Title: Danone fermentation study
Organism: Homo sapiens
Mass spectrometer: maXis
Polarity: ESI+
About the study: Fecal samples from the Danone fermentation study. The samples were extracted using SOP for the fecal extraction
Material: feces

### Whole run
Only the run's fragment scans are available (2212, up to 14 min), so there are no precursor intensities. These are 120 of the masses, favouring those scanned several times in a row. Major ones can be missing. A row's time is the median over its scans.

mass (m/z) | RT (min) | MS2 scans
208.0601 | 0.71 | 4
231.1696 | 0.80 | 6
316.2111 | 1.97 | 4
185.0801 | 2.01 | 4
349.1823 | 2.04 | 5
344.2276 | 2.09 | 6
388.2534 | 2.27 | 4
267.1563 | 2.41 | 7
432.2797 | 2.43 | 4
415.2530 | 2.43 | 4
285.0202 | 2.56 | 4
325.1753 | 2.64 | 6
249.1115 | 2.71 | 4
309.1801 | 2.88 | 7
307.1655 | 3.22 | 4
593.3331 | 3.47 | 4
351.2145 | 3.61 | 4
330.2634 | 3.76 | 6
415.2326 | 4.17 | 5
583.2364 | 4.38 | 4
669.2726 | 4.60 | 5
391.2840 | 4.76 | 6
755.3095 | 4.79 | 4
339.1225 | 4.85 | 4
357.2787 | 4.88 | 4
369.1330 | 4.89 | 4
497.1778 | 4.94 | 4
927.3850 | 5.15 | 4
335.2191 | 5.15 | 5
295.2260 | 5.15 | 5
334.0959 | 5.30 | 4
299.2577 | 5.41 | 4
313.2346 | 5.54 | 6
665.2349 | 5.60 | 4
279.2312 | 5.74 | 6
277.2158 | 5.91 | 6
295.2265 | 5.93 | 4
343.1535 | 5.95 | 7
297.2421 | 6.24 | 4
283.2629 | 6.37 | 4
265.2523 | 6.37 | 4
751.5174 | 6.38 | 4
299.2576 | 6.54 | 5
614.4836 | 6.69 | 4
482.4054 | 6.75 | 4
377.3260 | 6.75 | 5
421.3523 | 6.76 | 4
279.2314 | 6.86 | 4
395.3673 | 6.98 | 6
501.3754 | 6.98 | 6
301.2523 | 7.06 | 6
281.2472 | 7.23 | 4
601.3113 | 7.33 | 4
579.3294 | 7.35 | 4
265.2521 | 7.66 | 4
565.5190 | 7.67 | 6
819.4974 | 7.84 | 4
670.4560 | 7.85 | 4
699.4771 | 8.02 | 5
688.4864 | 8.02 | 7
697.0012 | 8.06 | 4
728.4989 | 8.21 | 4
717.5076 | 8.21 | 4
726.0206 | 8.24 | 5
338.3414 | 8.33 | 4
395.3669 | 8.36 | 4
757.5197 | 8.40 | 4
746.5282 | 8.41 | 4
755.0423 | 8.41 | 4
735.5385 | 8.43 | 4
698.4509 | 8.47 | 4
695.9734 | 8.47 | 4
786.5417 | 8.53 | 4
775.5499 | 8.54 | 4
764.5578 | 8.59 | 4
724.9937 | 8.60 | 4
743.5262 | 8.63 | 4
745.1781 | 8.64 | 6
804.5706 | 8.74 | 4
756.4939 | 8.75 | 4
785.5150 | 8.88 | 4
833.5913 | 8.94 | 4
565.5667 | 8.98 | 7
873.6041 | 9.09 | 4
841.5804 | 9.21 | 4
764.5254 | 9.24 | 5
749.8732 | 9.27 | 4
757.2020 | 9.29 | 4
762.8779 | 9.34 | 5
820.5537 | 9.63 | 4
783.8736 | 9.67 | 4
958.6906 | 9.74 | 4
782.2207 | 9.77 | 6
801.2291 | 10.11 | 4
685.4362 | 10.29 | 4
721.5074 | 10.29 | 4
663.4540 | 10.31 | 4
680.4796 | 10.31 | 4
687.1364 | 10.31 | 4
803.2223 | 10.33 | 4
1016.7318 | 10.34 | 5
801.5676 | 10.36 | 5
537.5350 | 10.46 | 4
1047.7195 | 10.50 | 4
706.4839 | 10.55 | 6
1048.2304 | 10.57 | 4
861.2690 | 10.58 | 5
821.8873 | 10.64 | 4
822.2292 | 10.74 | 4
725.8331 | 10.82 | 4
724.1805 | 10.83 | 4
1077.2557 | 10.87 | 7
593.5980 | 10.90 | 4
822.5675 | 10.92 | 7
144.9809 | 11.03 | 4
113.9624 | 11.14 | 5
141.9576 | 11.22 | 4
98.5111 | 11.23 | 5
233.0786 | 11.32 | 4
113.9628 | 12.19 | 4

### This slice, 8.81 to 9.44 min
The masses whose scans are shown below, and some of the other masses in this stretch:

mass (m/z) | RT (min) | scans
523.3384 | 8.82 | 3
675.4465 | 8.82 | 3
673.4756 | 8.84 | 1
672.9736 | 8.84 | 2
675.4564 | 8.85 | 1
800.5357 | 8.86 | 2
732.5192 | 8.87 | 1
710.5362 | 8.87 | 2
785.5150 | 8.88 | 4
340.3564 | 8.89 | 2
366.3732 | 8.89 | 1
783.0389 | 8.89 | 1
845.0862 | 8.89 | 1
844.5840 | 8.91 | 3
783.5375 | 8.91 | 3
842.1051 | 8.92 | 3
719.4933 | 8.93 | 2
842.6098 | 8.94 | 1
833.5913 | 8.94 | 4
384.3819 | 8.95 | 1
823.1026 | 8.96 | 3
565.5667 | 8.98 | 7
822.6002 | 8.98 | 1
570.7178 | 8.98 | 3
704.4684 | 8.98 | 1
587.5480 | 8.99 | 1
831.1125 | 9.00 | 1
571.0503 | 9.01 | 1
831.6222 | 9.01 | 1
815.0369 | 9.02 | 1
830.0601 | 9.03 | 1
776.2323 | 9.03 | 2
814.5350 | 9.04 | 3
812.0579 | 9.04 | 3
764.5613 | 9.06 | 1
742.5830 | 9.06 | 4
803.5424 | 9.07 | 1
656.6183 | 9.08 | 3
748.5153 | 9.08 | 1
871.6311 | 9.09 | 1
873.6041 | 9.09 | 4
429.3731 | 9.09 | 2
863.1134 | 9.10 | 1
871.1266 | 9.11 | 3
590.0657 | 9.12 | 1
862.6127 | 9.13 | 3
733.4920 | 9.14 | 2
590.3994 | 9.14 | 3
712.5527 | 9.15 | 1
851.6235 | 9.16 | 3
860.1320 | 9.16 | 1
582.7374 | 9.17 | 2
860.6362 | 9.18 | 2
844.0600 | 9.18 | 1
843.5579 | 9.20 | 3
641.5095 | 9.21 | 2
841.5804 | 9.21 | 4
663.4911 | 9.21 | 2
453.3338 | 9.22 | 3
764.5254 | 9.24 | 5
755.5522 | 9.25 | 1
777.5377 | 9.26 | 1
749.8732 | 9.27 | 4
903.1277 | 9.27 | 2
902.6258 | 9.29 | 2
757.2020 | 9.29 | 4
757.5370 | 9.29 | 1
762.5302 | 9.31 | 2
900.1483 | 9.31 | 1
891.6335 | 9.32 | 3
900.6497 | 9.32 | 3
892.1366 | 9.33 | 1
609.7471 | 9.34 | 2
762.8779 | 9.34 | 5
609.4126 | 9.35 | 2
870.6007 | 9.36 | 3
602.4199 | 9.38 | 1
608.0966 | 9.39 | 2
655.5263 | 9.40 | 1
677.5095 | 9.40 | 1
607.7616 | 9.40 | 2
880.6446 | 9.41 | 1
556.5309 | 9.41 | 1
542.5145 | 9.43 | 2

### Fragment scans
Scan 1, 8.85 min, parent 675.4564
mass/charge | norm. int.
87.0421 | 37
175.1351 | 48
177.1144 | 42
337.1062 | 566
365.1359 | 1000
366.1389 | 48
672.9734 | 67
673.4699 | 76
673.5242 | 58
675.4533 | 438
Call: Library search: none. Tentative formulas, best first: C38H63N2O8+ 0.15.

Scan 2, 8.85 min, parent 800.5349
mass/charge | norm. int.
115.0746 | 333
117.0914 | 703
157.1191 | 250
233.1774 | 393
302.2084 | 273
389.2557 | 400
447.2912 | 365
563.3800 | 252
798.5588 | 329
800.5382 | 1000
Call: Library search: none. No formula scored well. Small ions: 115.0746 C6H11O2+.

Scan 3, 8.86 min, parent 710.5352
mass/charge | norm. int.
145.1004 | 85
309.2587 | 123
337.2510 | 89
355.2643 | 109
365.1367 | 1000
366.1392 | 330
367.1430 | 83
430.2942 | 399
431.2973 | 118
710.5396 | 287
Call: Ion formula probably C44H72NO6+. This scan alone may not settle the call. Confidence 0.75.
Peaks: 710.5396: C44H72NO6+ (precursor) | 430.2942: C26H40NO4+ | 365.1367: C22H21O5+ | 337.2510: C24H33O+ | 145.1004: C11H13+

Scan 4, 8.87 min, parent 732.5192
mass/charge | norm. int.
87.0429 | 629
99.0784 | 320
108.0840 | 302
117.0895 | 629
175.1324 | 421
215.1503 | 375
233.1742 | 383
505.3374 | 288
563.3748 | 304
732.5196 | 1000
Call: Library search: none. No formula scored well. Small ions: 87.0429 C4H7O2+.

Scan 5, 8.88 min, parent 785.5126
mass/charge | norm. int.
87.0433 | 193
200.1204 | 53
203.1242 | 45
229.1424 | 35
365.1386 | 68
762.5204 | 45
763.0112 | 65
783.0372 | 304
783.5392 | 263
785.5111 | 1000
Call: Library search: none. No formula scored well. Small ions: 87.0433 C4H7O2+.

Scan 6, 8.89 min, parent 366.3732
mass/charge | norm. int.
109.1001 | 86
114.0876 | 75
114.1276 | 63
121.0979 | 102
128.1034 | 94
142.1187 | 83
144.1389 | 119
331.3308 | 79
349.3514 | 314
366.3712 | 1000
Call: Ion formula probably C24H48NO+.

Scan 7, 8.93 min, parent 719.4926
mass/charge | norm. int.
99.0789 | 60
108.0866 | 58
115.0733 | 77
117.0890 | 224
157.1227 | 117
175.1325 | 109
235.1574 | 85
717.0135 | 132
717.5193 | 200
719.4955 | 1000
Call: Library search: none. No formula scored well.

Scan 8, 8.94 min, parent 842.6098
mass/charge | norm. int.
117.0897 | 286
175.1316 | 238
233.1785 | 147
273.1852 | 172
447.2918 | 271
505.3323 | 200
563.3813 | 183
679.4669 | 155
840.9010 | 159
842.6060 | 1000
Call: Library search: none. No formula scored well.

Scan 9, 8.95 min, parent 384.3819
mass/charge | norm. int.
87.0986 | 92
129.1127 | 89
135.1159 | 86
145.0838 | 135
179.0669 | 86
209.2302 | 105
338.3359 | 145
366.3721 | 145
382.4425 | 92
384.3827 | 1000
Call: Ion formula C24H50NO2+; adduct and structure open. This scan alone may not settle the call.

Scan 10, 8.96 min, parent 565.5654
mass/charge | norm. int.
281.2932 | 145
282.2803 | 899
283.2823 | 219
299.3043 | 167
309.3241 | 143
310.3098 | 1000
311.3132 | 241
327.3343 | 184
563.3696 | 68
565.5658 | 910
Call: Likely N-[2-(hexadecanoylamino)ethyl]octadecanamide, CCCCCCCCCCCCCCCCCC(=O)NCCNC(=O)CCCCCCCCCCCCCCC or a close isomer (C36H72N2O2, [M+H]+). Confidence 0.71. Class: Fatty Acyls. This scan alone may not settle the call.
Peaks: 565.5658: C36H73N2O2+ (precursor) | 327.3343: C20H43N2O+ | 310.3098: C20H40NO+ | 309.3241: C20H41N2+ | 299.3043: C18H39N2O+ | 281.2932: C18H37N2+

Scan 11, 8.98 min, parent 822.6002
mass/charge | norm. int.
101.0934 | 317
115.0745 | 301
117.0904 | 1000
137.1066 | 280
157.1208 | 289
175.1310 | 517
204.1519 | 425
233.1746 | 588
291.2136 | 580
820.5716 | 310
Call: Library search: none. No formula scored well. Small ions: 137.1066 C8H13N2+, 117.0904 C6H13O2+, 115.0745 C6H11O2+.

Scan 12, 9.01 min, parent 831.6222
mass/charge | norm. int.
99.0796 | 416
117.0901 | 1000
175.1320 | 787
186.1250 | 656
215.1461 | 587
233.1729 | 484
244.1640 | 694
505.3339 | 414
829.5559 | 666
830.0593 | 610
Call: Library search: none. No formula scored well. Small ions: 117.0901 C6H13O2+, 99.0796 C6H11O+.

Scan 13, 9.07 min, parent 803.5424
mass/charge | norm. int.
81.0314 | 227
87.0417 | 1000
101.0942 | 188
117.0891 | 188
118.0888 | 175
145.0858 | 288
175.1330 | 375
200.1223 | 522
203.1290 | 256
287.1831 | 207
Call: Ion formula probably C48H76NaO8+. This scan alone may not settle the call.

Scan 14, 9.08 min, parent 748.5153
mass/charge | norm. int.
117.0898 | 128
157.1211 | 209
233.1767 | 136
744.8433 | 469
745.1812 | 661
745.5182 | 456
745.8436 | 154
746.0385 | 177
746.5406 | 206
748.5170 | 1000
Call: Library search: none. No formula scored well.

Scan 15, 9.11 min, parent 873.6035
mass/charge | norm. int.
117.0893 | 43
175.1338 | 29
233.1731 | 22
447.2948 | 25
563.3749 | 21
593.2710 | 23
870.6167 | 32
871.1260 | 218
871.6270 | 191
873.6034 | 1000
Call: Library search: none. No formula scored well.

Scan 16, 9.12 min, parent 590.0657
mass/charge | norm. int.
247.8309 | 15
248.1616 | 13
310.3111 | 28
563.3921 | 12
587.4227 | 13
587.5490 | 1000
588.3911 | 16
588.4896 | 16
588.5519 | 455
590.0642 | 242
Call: Reads as inorganic or metal-containing ion. This scan alone may not settle the call. Confidence 0.78.

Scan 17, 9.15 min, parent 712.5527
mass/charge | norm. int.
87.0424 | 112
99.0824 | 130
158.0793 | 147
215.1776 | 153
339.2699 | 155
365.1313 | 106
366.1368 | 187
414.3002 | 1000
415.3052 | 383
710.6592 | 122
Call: Ion formula C44H74NO6+; adduct and structure open. This scan alone may not settle the call.

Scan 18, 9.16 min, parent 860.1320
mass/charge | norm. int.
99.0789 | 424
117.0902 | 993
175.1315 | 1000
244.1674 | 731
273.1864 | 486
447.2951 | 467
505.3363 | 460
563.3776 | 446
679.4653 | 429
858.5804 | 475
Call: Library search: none. No formula scored well. Small ions: 117.0902 C6H13O2+.

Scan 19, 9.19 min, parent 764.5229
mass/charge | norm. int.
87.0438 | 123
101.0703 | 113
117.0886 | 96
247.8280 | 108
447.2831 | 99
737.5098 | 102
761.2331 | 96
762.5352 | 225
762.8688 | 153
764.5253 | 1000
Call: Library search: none. No formula scored well. Precursor loses HCN to 737.5098. Small ions: 101.0703 C4H9N2O+, 87.0438 C4H7O2+.

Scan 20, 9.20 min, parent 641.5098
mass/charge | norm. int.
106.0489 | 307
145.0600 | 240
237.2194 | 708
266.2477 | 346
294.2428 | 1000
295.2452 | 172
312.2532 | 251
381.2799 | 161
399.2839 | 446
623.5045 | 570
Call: Ion formula probably C36H69N2O7+. This scan alone may not settle the call.

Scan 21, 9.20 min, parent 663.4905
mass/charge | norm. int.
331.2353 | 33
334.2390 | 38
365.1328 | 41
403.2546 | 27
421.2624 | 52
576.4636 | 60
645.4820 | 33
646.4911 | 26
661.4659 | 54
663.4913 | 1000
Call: Ion formula probably C36H68N2NaO7+. This scan alone may not settle the call.

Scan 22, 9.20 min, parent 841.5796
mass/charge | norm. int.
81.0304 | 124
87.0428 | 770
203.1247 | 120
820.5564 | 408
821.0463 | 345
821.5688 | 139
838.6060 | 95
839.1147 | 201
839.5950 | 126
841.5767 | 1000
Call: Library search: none. No formula scored well. Precursor loses HF to 821.5688.

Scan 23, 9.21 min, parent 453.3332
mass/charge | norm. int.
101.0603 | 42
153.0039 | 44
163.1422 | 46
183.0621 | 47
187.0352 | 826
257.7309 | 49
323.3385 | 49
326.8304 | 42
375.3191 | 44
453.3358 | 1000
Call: Ion formula probably C30H45O3+. This scan alone may not settle the call.

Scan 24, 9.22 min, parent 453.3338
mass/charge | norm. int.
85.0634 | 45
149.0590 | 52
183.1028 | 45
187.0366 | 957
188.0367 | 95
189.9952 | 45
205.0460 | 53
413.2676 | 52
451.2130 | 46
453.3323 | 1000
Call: Ion formula probably C30H45O3+. This scan alone may not settle the call.

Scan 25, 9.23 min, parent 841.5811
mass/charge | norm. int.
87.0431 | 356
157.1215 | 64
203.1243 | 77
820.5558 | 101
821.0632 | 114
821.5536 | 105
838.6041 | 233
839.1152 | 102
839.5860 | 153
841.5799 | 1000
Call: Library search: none. No formula scored well. Small ions: 157.1215 C9H17O2+, 87.0431 C4H7O2+.

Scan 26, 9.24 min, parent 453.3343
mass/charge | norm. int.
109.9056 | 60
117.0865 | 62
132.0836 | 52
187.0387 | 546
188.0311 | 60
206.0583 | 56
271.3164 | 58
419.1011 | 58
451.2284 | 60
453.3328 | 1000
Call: Ion formula probably C30H45O3+. This scan alone may not settle the call. Confidence 0.81.
Peaks: 453.3328: C30H45O3+ (precursor) | 187.0387: C11H7O3+

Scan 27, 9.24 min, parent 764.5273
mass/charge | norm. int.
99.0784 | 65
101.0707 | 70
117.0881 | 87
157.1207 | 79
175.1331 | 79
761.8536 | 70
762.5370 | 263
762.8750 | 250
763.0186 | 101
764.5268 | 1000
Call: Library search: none. No formula scored well. Small ions: 101.0707 C4H9N2O+.

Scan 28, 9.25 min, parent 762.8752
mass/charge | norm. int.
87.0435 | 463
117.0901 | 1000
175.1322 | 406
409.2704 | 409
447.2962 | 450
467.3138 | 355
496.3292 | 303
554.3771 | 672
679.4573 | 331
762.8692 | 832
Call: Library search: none. No formula scored well. Small ions: 117.0901 C6H13O2+, 87.0435 C4H7O2+.

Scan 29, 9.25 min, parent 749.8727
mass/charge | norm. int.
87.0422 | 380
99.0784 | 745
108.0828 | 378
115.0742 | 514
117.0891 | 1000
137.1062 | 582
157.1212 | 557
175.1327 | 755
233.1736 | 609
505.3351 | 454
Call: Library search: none. No formula scored well. Small ions: 157.1212 C9H17O2+, 137.1062 C8H13N2+.

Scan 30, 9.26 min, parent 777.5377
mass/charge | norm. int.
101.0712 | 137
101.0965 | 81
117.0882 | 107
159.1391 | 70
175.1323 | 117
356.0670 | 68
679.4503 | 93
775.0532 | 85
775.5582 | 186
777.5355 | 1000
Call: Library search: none. No formula scored well.

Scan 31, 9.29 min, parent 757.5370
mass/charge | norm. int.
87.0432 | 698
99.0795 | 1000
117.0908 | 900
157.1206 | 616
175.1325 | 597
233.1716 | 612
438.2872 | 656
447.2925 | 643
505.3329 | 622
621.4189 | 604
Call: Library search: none. No formula scored well. Small ions: 117.0908 C6H13O2+, 87.0432 C4H7O2+.

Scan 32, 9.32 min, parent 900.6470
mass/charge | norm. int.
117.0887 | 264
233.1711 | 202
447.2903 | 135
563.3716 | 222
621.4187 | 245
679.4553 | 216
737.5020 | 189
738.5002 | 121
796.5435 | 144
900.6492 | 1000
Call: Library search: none. No formula scored well.

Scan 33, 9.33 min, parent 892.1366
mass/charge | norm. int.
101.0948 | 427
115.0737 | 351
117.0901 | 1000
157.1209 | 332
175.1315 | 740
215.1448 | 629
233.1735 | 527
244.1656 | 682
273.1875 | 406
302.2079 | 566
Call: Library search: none. No formula scored well. Small ions: 117.0901 C6H13O2+.

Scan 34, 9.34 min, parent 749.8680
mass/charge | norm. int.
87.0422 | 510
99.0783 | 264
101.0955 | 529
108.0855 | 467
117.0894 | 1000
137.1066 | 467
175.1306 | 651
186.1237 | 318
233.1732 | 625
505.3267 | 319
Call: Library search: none. No formula scored well. Small ions: 137.1066 C8H13N2+, 101.0955 C6H13O+.

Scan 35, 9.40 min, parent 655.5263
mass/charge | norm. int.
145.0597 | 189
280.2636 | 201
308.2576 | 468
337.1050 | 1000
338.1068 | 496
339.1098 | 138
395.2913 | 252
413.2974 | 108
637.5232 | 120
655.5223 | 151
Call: Ion formula C37H71N2O7+; adduct and structure open. This scan alone may not settle the call.

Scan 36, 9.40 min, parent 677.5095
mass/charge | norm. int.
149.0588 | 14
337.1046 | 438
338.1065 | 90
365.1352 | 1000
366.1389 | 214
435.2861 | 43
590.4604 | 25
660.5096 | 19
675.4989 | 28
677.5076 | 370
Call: Ion formula probably C37H70N2NaO7+.

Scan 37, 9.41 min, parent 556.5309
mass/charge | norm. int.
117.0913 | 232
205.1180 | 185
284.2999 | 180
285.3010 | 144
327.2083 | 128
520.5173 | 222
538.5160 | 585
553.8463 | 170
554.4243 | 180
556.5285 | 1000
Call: Ion formula C34H70NO4+; adduct and structure open. This scan alone may not settle the call.

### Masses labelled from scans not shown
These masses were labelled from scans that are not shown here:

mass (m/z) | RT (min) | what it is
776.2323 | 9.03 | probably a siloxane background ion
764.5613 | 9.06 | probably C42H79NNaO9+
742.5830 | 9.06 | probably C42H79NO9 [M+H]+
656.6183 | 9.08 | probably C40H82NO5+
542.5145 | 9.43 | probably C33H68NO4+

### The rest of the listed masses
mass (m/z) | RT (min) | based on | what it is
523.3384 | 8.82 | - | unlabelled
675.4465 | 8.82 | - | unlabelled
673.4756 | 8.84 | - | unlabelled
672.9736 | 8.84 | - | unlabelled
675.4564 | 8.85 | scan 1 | unlabelled
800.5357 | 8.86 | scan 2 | unlabelled
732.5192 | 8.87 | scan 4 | unlabelled
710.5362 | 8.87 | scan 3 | tentatively C44H72NO6+
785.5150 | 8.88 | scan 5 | unlabelled
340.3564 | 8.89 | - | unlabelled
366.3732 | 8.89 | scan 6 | tentatively C24H48NO+
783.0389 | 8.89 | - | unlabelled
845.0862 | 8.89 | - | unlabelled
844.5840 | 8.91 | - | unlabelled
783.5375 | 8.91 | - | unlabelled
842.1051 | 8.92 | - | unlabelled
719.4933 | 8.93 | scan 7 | unlabelled
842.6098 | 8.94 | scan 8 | unlabelled
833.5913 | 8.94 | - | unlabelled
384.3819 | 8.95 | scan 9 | probably C24H50NO2+
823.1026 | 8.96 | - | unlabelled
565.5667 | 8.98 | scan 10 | likely N-[2-(hexadecanoylamino)ethyl]octadecanamide or an isomer, C36H72N2O2 [M+H]+, usually a lab contaminant
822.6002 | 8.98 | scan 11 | unlabelled
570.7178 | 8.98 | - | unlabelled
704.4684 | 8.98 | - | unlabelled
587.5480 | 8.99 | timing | probably [M+Na]+ of the molecule that gives 565.5667 (likely N-[2-(hexadecanoylamino)ethyl]octadecanamide or an isomer), usually a lab contaminant
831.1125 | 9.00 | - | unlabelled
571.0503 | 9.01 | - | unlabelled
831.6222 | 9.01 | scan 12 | unlabelled
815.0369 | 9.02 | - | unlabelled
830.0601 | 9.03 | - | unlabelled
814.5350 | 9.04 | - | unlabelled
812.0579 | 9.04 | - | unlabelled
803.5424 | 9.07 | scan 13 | tentatively C48H76NaO8+
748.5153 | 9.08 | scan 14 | unlabelled
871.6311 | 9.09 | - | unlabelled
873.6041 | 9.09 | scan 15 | unlabelled
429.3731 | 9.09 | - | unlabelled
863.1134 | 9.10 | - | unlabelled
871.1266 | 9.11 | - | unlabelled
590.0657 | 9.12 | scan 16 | probably an inorganic or metal-containing ion
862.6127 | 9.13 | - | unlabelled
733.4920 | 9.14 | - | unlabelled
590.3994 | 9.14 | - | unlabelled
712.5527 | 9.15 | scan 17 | probably C44H74NO6+
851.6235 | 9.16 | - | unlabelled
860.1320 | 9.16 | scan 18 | unlabelled
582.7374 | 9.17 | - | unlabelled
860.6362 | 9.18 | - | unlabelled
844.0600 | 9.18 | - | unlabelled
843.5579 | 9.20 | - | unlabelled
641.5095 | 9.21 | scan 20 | tentatively C36H69N2O7+
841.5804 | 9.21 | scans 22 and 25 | unlabelled
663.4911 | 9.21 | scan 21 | tentatively C36H68N2NaO7+
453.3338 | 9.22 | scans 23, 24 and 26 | tentatively C30H45O3+
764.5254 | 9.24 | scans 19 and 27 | unlabelled
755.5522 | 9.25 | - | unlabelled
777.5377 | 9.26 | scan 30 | unlabelled
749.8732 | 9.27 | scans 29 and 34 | unlabelled
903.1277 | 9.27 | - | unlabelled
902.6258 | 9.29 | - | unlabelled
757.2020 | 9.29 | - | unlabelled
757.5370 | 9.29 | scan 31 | unlabelled
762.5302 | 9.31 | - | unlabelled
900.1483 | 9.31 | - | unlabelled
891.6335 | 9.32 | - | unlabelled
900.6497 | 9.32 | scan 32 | unlabelled
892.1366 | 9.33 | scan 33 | unlabelled
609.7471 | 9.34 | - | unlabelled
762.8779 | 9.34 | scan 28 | unlabelled
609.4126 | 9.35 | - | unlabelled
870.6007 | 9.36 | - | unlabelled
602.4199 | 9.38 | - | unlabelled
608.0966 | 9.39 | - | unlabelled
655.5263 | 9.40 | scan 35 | probably C37H71N2O7+
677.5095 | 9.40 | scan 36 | tentatively C37H70N2NaO7+
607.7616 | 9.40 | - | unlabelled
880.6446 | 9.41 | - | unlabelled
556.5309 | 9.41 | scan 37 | probably C34H70NO4+

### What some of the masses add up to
- At 8.98 min, 2 masses probably come from one molecule, likely N-[2-(hexadecanoylamino)ethyl]octadecanamide or an isomer (C36H72N2O2), usually a lab contaminant: 565.5667 [M+H]+ and 587.5480 [M+Na]+.